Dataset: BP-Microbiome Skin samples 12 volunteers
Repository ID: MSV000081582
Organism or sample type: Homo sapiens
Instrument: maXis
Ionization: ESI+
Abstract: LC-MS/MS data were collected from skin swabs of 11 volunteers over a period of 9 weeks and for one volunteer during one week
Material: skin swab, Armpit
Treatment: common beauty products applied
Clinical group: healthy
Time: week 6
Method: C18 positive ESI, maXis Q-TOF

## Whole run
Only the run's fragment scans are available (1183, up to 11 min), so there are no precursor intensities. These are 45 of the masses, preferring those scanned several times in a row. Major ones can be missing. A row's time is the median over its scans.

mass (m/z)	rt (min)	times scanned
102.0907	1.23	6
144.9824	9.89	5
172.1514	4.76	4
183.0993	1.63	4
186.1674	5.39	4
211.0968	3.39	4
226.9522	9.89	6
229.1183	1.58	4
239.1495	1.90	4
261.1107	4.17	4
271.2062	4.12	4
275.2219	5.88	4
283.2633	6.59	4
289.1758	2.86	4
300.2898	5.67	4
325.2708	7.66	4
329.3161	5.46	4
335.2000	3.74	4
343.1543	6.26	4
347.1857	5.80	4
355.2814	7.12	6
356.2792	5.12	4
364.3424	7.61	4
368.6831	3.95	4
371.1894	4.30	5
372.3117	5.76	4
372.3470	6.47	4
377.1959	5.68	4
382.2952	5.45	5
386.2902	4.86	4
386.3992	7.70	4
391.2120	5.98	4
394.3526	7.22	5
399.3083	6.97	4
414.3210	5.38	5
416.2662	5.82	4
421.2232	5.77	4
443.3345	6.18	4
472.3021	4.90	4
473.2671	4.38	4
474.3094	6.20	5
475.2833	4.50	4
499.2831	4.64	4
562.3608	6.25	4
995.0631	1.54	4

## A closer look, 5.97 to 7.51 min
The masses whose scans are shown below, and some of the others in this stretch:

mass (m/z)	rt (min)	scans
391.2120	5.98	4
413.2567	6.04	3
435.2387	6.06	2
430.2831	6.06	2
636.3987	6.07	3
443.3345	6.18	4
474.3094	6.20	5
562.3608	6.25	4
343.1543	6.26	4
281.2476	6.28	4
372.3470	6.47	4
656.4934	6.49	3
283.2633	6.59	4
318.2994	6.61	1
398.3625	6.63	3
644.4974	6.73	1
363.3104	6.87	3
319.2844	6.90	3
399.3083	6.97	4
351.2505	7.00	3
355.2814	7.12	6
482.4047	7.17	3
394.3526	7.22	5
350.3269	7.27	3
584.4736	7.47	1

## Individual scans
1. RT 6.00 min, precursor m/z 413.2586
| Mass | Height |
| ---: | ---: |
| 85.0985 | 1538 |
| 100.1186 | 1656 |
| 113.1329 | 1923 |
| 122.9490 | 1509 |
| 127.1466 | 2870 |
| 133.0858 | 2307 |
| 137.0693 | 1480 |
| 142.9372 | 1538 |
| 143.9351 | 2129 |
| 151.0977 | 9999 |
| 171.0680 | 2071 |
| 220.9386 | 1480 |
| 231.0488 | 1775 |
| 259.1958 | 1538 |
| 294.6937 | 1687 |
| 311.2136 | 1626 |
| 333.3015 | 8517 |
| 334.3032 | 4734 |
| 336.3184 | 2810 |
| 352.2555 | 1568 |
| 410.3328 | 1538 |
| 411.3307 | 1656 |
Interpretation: Composition C19H41O7S+; not identified further. A better scan would help confirm this.

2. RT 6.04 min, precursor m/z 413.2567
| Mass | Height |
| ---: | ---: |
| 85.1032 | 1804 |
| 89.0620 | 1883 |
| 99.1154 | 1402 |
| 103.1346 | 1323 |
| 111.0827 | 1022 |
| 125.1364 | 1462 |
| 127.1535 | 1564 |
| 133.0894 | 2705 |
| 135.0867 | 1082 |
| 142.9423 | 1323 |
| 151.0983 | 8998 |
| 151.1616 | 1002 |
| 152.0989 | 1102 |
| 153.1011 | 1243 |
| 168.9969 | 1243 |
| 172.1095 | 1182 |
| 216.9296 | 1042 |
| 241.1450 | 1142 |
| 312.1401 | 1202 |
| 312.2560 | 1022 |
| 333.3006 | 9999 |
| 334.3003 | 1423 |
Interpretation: Composition C19H41O7S+; not identified further. A better scan would help confirm this. Some main peaks are unassigned, so the spectrum may be mixed.

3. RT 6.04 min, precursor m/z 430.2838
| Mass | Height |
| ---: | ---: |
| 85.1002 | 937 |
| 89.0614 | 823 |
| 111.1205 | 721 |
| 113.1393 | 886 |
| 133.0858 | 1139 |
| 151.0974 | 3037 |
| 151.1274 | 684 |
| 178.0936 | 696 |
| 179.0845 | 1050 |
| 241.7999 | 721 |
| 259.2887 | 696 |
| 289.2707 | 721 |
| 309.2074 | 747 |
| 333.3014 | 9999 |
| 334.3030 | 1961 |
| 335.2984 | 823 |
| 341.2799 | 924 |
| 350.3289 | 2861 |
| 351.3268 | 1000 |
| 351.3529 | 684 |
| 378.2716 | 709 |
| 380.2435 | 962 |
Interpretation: [M+NH4]+ of C19H40O7S; a weak lead is 2-[2-(2-tridecoxyethoxy)ethoxy]ethyl hydrogen sulfate, CCCCCCCCCCCCCOCCOCCOCCOS(=O)(=O)O or something close to it. Class: Organic sulfuric acids and derivatives. A better scan would help confirm this.
Peak assignments: 85.1002: C6H13+ | 133.0858: C6H13O3+ | 151.0974: C6H15O4+ | 309.2074: C15H33O4S+ (loss of C4H11NO3) | 333.3014: C19H41O4+ (loss of H3NO3S) | 380.2435: C18H38NO5S+

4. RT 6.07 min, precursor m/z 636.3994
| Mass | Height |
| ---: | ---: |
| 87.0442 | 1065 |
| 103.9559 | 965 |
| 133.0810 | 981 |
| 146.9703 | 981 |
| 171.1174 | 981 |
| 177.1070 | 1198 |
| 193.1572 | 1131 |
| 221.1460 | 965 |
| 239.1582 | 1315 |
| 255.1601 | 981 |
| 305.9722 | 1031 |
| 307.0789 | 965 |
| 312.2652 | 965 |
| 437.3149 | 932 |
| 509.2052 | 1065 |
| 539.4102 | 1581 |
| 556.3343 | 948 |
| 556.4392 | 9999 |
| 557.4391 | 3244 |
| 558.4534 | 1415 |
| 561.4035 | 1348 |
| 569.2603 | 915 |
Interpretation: Small ions: 171.1174 C13H15+, 87.0442 C4H7O2+.

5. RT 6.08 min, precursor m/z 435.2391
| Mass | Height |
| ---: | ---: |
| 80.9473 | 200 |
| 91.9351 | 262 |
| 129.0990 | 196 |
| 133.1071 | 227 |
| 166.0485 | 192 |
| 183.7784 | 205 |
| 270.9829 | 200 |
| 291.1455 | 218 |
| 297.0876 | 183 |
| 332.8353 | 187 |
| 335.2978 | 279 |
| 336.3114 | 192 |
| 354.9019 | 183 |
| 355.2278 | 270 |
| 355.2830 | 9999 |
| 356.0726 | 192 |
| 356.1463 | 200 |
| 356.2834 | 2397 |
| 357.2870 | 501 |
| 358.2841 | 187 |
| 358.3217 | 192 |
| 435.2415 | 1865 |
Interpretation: Comes out with scan 3, and the two masses fit one molecule, C19H40O7S, as [M+NH4]+ there and [M+Na]+ here. [M+Na]+ of C19H40O7S; a weak lead is 2-[2-(2-tridecoxyethoxy)ethoxy]ethyl hydrogen sulfate, CCCCCCCCCCCCCOCCOCCOCCOS(=O)(=O)O or something close to it. Class: Organic sulfuric acids and derivatives. Another ion of the same compound would help confirm this.
Peak assignments: 355.2830: C19H40NaO4+ (loss of SO3) | 435.2415: C19H40NaO7S+ (precursor)

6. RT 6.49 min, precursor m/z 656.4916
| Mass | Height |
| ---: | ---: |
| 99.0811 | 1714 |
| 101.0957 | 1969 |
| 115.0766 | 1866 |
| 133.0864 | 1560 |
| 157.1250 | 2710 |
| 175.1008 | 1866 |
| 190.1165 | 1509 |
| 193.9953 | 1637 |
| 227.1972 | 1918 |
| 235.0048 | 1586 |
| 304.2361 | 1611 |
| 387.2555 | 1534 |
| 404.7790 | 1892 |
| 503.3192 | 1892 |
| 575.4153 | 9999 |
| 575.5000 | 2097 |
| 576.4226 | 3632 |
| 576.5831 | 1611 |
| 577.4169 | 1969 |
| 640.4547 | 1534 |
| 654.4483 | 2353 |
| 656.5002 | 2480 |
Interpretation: Small ions: 115.0766 C6H11O2+.

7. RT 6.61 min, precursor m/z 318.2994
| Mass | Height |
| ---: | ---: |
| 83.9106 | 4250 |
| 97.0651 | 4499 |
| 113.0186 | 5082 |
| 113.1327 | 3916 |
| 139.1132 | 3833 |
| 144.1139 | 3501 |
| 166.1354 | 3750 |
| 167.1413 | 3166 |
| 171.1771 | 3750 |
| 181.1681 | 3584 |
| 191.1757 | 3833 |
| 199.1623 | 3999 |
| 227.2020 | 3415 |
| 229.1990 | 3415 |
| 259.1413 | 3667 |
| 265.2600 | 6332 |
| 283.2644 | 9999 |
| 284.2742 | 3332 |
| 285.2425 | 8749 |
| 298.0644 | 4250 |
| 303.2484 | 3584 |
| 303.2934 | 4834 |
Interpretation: Tentative composition C18H40NO3+. Some main peaks are unassigned, so the spectrum may be mixed.

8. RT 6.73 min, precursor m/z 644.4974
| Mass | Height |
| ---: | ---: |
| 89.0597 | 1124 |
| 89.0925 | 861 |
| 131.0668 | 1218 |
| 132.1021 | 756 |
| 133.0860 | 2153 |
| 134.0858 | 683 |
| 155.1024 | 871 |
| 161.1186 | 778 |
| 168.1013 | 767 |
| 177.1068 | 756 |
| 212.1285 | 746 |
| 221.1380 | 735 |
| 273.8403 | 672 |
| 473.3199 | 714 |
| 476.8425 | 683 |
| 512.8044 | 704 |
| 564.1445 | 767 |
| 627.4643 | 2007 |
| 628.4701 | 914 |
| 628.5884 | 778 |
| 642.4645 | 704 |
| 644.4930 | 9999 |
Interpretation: Tentative composition C32H70NO11+.

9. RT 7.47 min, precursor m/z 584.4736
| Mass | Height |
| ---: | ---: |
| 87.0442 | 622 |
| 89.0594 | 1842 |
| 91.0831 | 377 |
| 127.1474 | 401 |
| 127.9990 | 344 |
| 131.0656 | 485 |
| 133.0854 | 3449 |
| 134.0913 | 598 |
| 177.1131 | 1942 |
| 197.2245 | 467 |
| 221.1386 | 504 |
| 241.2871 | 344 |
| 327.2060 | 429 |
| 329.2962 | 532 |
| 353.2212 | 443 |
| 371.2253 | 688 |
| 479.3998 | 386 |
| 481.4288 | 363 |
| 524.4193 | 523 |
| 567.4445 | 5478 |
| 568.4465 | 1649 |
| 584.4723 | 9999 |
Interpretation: Ion C30H66NO9+, likely [M+NH4]+ of C30H62O9; structure open.
Peak assignments: 87.0442: C4H7O2+ | 89.0594: C4H9O2+ | 127.1474: C9H19+ | 133.0854: C6H13O3+ | 177.1131: C8H17O4+ | 197.2245: C14H29+ | 221.1386: C10H21O5+ | 241.2871: C17H37+ | 371.2253: C16H35O9+ | 524.4193: C27H58NO8+ (loss of C3H8O) | 567.4445: C30H63O9+ (loss of NH3) | 584.4723: C30H66NO9+ (precursor)
Possible structures for C30H62O9 [M+NH4]+ (probability): 51% CCCCCCCCCCCCCCOCCOCCOCCOCCOCCOCCOCCOCCO | 49% none of these

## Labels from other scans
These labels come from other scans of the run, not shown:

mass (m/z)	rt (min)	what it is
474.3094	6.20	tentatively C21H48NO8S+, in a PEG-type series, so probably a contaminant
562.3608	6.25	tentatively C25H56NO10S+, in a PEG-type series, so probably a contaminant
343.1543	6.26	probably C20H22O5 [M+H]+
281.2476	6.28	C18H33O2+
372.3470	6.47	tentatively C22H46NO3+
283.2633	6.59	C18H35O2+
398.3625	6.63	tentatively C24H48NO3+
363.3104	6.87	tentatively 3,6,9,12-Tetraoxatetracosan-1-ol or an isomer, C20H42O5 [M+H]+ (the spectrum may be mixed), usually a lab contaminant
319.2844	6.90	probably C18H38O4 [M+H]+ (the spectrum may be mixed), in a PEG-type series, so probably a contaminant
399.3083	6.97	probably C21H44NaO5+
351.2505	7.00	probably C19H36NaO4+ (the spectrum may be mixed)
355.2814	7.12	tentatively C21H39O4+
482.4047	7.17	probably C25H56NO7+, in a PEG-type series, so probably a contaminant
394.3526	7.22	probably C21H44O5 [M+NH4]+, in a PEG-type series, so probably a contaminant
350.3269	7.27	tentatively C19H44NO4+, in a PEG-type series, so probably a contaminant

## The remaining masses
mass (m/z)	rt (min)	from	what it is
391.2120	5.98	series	probably a PEG-type polymer or detergent, in a series with steps of C2H4O
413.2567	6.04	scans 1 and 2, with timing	probably [M+H]+ of the molecule that gives 430.2831 (C19H40O7S), usually a lab contaminant
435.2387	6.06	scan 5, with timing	probably [M+Na]+ of the molecule that gives 430.2831 (C19H40O7S), usually a lab contaminant
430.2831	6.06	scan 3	tentatively 2-[2-(2-tridecoxyethoxy)ethoxy]ethyl hydrogen sulfate or an isomer, C19H40O7S [M+NH4]+, usually a lab contaminant
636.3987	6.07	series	probably a PEG-type polymer or detergent, in a series with steps of C2H4O
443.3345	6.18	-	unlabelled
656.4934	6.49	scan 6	unlabelled
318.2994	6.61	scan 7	tentatively C18H40NO3+ (the spectrum may be mixed)
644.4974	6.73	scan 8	tentatively C32H70NO11+
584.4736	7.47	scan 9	probably C30H62O9 [M+NH4]+, in a PEG-type series, so probably a contaminant

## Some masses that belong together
- At 6.06 min, 3 masses probably come from one molecule, tentatively 2-[2-(2-tridecoxyethoxy)ethoxy]ethyl hydrogen sulfate or an isomer (C19H40O7S), usually a lab contaminant: 430.2831 [M+NH4]+, 413.2567 [M+H]+ and 435.2387 [M+Na]+.